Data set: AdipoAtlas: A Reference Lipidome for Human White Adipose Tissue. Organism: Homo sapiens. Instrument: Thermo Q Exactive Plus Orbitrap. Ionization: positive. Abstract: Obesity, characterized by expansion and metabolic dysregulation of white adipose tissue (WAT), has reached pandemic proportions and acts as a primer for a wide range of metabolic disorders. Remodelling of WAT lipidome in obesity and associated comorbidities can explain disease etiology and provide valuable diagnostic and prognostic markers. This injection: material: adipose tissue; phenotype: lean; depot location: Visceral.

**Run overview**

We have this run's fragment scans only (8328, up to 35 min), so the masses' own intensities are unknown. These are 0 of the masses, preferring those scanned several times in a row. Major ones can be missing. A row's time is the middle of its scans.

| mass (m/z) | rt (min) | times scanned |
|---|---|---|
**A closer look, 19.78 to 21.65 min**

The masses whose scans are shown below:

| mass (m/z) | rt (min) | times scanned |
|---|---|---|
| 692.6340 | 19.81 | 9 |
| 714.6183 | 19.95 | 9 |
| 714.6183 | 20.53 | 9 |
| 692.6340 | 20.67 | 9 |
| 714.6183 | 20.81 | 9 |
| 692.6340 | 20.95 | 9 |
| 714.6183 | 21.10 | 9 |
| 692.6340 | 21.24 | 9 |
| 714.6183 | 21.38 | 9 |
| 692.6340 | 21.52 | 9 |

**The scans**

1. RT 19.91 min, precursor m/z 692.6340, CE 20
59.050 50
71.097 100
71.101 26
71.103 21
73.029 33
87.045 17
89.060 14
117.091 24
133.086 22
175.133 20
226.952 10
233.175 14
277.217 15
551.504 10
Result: Tentative composition C47H82NO2+. A better scan would help confirm this. Some main peaks are unassigned, so the spectrum may be mixed.

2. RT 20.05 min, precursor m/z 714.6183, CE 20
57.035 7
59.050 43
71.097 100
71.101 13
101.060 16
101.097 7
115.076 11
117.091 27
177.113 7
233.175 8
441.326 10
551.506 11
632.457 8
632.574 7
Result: Tentative composition C47H81NNaO2+. This ion alone may not settle the call. Some main peaks are unassigned, so the spectrum may be mixed.

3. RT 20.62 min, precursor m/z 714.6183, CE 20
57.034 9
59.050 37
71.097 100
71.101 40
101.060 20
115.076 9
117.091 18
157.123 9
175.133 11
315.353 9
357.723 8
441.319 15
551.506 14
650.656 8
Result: Tentative composition C47H81NNaO2+. This ion alone may not settle the call. Some main peaks are unassigned, so the spectrum may be mixed.

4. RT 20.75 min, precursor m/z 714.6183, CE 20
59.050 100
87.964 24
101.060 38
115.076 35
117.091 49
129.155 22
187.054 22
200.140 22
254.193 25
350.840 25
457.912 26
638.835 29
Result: Tentative composition C49H80NO2+. A better scan would help confirm this.
Peaks: 59.050 C3H7O+ | 101.060 C5H9O2+ | 115.076 C6H11O2+ | 117.091 C6H13O2+ | 254.193 C18H24N+

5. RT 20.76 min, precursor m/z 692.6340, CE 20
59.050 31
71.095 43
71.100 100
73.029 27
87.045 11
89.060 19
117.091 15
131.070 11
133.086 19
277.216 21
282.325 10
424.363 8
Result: Tentative composition C47H82NO2+. A better scan would help confirm this. Some main peaks are unassigned, so the spectrum may be mixed.

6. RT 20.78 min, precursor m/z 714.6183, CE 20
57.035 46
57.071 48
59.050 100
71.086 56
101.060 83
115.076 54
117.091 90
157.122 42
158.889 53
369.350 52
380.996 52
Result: Tentatively the lipid CE 22:6 (C49H76O2, [M+NH4]+). A better scan would help confirm this.
Peaks: 57.035 C3H5O+ | 57.071 C4H9+ | 59.050 C3H7O+ | 71.086 C5H11+ | 101.060 C5H9O2+ | 115.076 C6H11O2+ | 117.091 C6H13O2+ | 369.350 C27H45+

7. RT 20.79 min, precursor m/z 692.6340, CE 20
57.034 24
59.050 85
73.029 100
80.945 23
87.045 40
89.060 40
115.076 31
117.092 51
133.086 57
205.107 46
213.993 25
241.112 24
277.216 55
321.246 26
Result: Tentative composition C47H82NO2+.
Peaks: 57.034 C3H5O+ | 59.050 C3H7O+ | 73.029 C3H5O2+ | 87.045 C4H7O2+ | 115.076 C6H11O2+ | 117.092 C6H13O2+ | 277.216 C18H29O2+

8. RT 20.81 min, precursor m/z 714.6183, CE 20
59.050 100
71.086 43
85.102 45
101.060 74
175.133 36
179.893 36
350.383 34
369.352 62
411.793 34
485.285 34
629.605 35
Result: Tentative composition C47H81NNaO2+. This ion alone may not settle the call.
Peaks: 59.050 C3H7O+ | 71.086 C5H11+ | 85.102 C6H13+ | 101.060 C5H9O2+

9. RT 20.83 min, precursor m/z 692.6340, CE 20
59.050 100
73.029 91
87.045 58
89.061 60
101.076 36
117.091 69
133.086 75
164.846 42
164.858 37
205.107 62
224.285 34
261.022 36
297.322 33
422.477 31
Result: Tentative composition C47H82NO2+. A better scan would help confirm this.

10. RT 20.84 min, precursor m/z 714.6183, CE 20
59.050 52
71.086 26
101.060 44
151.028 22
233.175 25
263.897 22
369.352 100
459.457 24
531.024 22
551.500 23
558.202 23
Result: Tentatively the lipid CE 22:6 (C49H76O2, [M+NH4]+).
Peaks: 59.050 C3H7O+ | 71.086 C5H11+ | 101.060 C5H9O2+ | 369.352 C27H45+ | 459.457 C32H59O+

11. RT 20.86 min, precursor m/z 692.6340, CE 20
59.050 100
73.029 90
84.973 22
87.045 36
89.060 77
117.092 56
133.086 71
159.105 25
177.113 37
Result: Tentative composition C47H82NO2+.
Peaks: 59.050 C3H7O+ | 73.029 C3H5O2+ | 87.045 C4H7O2+ | 117.092 C6H13O2+

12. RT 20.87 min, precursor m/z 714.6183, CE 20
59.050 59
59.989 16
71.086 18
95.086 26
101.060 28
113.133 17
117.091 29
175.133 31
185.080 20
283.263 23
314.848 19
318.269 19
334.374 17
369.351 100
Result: Tentative composition C47H81NNaO2+. This ion alone may not settle the call.
Peaks: 59.050 C3H7O+ | 71.086 C5H11+ | 95.086 C7H11+ | 101.060 C5H9O2+ | 113.133 C8H17+ | 117.091 C6H13O2+ | 283.263 C18H35O2+

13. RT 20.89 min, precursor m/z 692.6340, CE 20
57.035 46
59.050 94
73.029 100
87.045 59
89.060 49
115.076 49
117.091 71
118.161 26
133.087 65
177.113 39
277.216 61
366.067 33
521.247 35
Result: Tentative composition C47H82NO2+.
Chance of each structure for C47H78O2 [M+NH4]+: CCCCCC=CCC=CCC=CCCCCC(=O)OC1CCC2(C)C(=CCC3C2CCC2(C)C(C(C)CCC(CC)C(C)C)CCC32)C1: 6% | CCCCCC=CCC=CCC=CCC=CCCCC(=O)OC1CCC2(C)C(CCC3C2CCC2(C)C(C(C)CCCC(C)C)CCC32)C1: 5% | none of these: 89%
Peaks: 57.035 C3H5O+ | 59.050 C3H7O+ | 73.029 C3H5O2+ | 87.045 C4H7O2+ | 115.076 C6H11O2+ | 117.091 C6H13O2+ | 277.216 C18H29O2+

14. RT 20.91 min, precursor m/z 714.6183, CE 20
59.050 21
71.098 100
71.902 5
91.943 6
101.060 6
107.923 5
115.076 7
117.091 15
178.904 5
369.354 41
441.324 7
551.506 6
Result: Tentative composition C49H80NO2+. Some main peaks are unassigned, so the spectrum may be mixed.

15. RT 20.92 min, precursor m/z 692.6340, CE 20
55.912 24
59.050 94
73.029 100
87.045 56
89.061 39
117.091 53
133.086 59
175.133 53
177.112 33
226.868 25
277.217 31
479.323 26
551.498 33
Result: Tentative composition C47H82NO2+.
Chance of each structure for C47H78O2 [M+NH4]+: CCCCCC=CCC=CCC=CCCCCC(=O)OC1CCC2(C)C(=CCC3C2CCC2(C)C(C(C)CCC(CC)C(C)C)CCC32)C1: 6% | CCCCCC=CCC=CCC=CCC=CCCCC(=O)OC1CCC2(C)C(CCC3C2CCC2(C)C(C(C)CCCC(C)C)CCC32)C1: 5% | none of these: 89%
Peaks: 59.050 C3H7O+ | 73.029 C3H5O2+ | 87.045 C4H7O2+ | 117.091 C6H13O2+ | 277.217 C18H29O2+

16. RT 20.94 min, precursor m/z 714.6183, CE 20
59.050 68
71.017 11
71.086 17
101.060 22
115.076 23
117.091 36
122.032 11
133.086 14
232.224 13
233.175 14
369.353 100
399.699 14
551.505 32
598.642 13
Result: Tentative composition C49H80NO2+.
Peaks: 59.050 C3H7O+ | 71.086 C5H11+ | 101.060 C5H9O2+ | 115.076 C6H11O2+ | 117.091 C6H13O2+ | 369.353 C27H45+

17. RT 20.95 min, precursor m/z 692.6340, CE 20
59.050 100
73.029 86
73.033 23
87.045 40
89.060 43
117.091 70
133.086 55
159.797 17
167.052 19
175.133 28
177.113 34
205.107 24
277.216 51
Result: Tentative composition C47H82NO2+.
Chance of each structure for C47H78O2 [M+NH4]+: CCCCCC=CCC=CCC=CCCCCC(=O)OC1CCC2(C)C(=CCC3C2CCC2(C)C(C(C)CCC(CC)C(C)C)CCC32)C1: 6% | CCCCCC=CCC=CCC=CCC=CCCCC(=O)OC1CCC2(C)C(CCC3C2CCC2(C)C(C(C)CCCC(C)C)CCC32)C1: 5% | none of these: 89%
Peaks: 59.050 C3H7O+ | 73.029 C3H5O2+ | 87.045 C4H7O2+ | 117.091 C6H13O2+ | 277.216 C18H29O2+

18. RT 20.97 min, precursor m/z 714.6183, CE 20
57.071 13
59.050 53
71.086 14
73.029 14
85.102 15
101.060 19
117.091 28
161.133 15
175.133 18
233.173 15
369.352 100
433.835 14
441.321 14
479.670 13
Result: Tentatively the lipid CE 22:6 (C49H76O2, [M+NH4]+).
Peaks: 57.071 C4H9+ | 59.050 C3H7O+ | 71.086 C5H11+ | 73.029 C3H5O2+ | 85.102 C6H13+ | 101.060 C5H9O2+ | 117.091 C6H13O2+ | 161.133 C12H17+ | 369.352 C27H45+

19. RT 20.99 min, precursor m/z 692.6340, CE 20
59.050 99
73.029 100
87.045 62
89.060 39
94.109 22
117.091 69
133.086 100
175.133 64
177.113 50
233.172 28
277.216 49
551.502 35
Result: Tentative composition C47H82NO2+.
Peaks: 59.050 C3H7O+ | 73.029 C3H5O2+ | 87.045 C4H7O2+ | 117.091 C6H13O2+ | 277.216 C18H29O2+

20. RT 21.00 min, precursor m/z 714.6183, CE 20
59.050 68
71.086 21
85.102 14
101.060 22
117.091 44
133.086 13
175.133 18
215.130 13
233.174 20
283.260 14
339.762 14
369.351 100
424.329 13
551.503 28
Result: Tentative composition C49H80NO2+.
Peaks: 59.050 C3H7O+ | 71.086 C5H11+ | 85.102 C6H13+ | 101.060 C5H9O2+ | 117.091 C6H13O2+ | 369.351 C27H45+

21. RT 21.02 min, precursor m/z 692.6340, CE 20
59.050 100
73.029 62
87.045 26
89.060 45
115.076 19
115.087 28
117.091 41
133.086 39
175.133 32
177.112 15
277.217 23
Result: Tentative composition C47H82NO2+.
Chance of each structure for C47H78O2 [M+NH4]+: CCCCCC=CCC=CCC=CCCCCC(=O)OC1CCC2(C)C(=CCC3C2CCC2(C)C(C(C)CCC(CC)C(C)C)CCC32)C1: 6% | CCCCCC=CCC=CCC=CCC=CCCCC(=O)OC1CCC2(C)C(CCC3C2CCC2(C)C(C(C)CCCC(C)C)CCC32)C1: 5% | none of these: 89%
Peaks: 59.050 C3H7O+ | 73.029 C3H5O2+ | 87.045 C4H7O2+ | 115.076 C6H11O2+ | 117.091 C6H13O2+ | 277.217 C18H29O2+

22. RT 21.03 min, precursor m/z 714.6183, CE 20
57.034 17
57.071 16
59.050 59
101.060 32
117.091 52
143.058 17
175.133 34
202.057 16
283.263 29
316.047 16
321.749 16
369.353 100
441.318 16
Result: Tentatively the lipid CE 22:6 (C49H76O2, [M+NH4]+).
Peaks: 57.034 C3H5O+ | 57.071 C4H9+ | 59.050 C3H7O+ | 101.060 C5H9O2+ | 117.091 C6H13O2+ | 283.263 C18H35O2+ | 369.353 C27H45+

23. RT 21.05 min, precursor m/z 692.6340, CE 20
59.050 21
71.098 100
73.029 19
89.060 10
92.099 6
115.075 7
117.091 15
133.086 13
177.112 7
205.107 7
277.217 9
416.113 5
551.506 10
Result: Tentative composition C47H82NO2+. A better scan would help confirm this. Some main peaks are unassigned, so the spectrum may be mixed.

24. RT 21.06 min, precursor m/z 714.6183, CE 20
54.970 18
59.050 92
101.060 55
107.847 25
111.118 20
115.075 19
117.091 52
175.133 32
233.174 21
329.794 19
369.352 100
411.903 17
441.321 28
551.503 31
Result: Tentative composition C49H80NO2+.
Peaks: 59.050 C3H7O+ | 101.060 C5H9O2+ | 111.118 C8H15+ | 115.075 C6H11O2+ | 117.091 C6H13O2+ | 369.352 C27H45+

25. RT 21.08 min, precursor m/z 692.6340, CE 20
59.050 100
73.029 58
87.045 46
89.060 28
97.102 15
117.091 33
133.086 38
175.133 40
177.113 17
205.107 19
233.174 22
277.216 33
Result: Tentative composition C47H82NO2+.
Chance of each structure for C47H78O2 [M+NH4]+: CCCCCC=CCC=CCC=CCCCCC(=O)OC1CCC2(C)C(=CCC3C2CCC2(C)C(C(C)CCC(CC)C(C)C)CCC32)C1: 6% | CCCCCC=CCC=CCC=CCC=CCCCC(=O)OC1CCC2(C)C(CCC3C2CCC2(C)C(C(C)CCCC(C)C)CCC32)C1: 5% | none of these: 89%
Peaks: 59.050 C3H7O+ | 73.029 C3H5O2+ | 87.045 C4H7O2+ | 97.102 C7H13+ | 117.091 C6H13O2+ | 277.216 C18H29O2+

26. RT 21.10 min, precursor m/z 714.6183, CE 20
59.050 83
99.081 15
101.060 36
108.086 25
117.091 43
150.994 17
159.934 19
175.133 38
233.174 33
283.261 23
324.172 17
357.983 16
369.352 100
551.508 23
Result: Tentative composition C49H80NO2+.
Peaks: 59.050 C3H7O+ | 99.081 C6H11O+ | 101.060 C5H9O2+ | 117.091 C6H13O2+ | 283.261 C18H35O2+ | 369.352 C27H45+

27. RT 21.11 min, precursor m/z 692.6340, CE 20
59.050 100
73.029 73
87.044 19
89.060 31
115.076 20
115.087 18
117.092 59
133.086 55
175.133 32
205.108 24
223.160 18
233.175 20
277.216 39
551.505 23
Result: Tentative composition C47H82NO2+.
Peaks: 59.050 C3H7O+ | 73.029 C3H5O2+ | 87.044 C4H7O2+ | 115.076 C6H11O2+ | 117.092 C6H13O2+ | 277.216 C18H29O2+

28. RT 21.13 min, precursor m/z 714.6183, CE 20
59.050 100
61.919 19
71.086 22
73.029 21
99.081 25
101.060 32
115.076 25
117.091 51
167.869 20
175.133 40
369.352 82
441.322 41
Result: Tentatively the lipid CE 22:6 (C49H76O2, [M+NH4]+).
Peaks: 59.050 C3H7O+ | 71.086 C5H11+ | 73.029 C3H5O2+ | 99.081 C6H11O+ | 101.060 C5H9O2+ | 115.076 C6H11O2+ | 117.091 C6H13O2+ | 369.352 C27H45+

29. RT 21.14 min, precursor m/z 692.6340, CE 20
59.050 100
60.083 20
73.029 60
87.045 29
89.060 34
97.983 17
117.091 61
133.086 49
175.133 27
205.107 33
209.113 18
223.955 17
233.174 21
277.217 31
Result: Tentative composition C47H82NO2+.
Chance of each structure for C47H78O2 [M+NH4]+: CCCCCC=CCC=CCC=CCCCCC(=O)OC1CCC2(C)C(=CCC3C2CCC2(C)C(C(C)CCC(CC)C(C)C)CCC32)C1: 6% | CCCCCC=CCC=CCC=CCC=CCCCC(=O)OC1CCC2(C)C(CCC3C2CCC2(C)C(C(C)CCCC(C)C)CCC32)C1: 5% | none of these: 89%
Peaks: 59.050 C3H7O+ | 73.029 C3H5O2+ | 87.045 C4H7O2+ | 117.091 C6H13O2+ | 277.217 C18H29O2+

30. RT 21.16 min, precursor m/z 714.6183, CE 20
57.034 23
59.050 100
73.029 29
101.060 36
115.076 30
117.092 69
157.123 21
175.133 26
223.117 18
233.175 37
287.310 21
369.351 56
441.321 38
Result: Tentatively the lipid CE 22:6 (C49H76O2, [M+NH4]+).
Peaks: 57.034 C3H5O+ | 59.050 C3H7O+ | 73.029 C3H5O2+ | 101.060 C5H9O2+ | 115.076 C6H11O2+ | 117.092 C6H13O2+ | 369.351 C27H45+

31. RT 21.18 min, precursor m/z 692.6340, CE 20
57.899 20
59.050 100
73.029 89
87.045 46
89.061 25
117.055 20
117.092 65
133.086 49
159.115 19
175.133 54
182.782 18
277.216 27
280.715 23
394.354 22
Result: Tentative composition C47H82NO2+.
Chance of each structure for C47H78O2 [M+NH4]+: CCCCCC=CCC=CCC=CCCCCC(=O)OC1CCC2(C)C(=CCC3C2CCC2(C)C(C(C)CCC(CC)C(C)C)CCC32)C1: 6% | CCCCCC=CCC=CCC=CCC=CCCCC(=O)OC1CCC2(C)C(CCC3C2CCC2(C)C(C(C)CCCC(C)C)CCC32)C1: 5% | none of these: 89%
Peaks: 59.050 C3H7O+ | 73.029 C3H5O2+ | 87.045 C4H7O2+ | 117.092 C6H13O2+ | 159.115 C12H15+ | 277.216 C18H29O2+

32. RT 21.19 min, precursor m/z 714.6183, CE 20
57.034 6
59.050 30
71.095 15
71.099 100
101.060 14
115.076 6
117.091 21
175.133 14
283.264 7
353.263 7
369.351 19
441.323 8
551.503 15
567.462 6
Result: Tentative composition C49H80NO2+. A better scan would help confirm this. Some main peaks are unassigned, so the spectrum may be mixed.

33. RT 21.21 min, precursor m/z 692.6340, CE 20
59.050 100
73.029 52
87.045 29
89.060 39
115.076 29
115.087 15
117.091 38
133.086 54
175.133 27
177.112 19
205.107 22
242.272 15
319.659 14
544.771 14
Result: Tentative composition C47H82NO2+.
Chance of each structure for C47H78O2 [M+NH4]+: CCCCCC=CCC=CCC=CCCCCC(=O)OC1CCC2(C)C(=CCC3C2CCC2(C)C(C(C)CCC(CC)C(C)C)CCC32)C1: 6% | CCCCCC=CCC=CCC=CCC=CCCCC(=O)OC1CCC2(C)C(CCC3C2CCC2(C)C(C(C)CCCC(C)C)CCC32)C1: 5% | none of these: 89%
Peaks: 59.050 C3H7O+ | 73.029 C3H5O2+ | 87.045 C4H7O2+ | 115.076 C6H11O2+ | 117.091 C6H13O2+

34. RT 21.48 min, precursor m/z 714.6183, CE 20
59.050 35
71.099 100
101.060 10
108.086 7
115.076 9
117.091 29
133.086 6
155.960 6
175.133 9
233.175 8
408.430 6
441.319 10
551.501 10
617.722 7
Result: Tentative composition C47H81NNaO2+. This ion alone may not settle the call. Some main peaks are unassigned, so the spectrum may be mixed.

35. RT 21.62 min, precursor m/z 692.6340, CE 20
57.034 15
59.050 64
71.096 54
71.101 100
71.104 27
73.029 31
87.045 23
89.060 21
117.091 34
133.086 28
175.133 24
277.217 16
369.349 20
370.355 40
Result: Tentative composition C47H82NO2+. A better scan would help confirm this. Some main peaks are unassigned, so the spectrum may be mixed.

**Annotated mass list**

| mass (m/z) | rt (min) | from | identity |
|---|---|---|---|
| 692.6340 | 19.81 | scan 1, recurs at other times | tentatively C47H82NO2+ (the spectrum may be mixed) (perhaps background, or a peak's tail) |
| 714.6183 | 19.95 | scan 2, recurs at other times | tentatively C47H81NNaO2+ (the spectrum may be mixed) (perhaps background, or a peak's tail) |
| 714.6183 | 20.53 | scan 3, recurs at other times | tentatively C47H81NNaO2+ (the spectrum may be mixed) (perhaps background, or a peak's tail) |
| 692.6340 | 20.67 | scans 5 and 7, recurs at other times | tentatively C47H82NO2+ (the spectrum may be mixed) (perhaps background, or a peak's tail) |
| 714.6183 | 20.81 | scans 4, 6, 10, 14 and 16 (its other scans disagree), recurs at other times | tentatively CE 22:6, C49H76O2 [M+NH4]+ (perhaps background, or a peak's tail) |
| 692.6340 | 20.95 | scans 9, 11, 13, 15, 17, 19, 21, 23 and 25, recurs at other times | tentatively C47H82NO2+ (perhaps background, or a peak's tail) |
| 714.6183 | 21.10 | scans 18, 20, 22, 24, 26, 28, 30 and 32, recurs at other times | tentatively CE 22:6, C49H76O2 [M+NH4]+ (perhaps background, or a peak's tail) |
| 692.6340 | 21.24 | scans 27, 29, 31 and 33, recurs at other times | tentatively C47H82NO2+ (perhaps background, or a peak's tail) |
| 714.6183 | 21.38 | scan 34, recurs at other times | tentatively C47H81NNaO2+ (the spectrum may be mixed) (perhaps background, or a peak's tail) |
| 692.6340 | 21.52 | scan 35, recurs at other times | tentatively C47H82NO2+ (the spectrum may be mixed) (perhaps background, or a peak's tail) |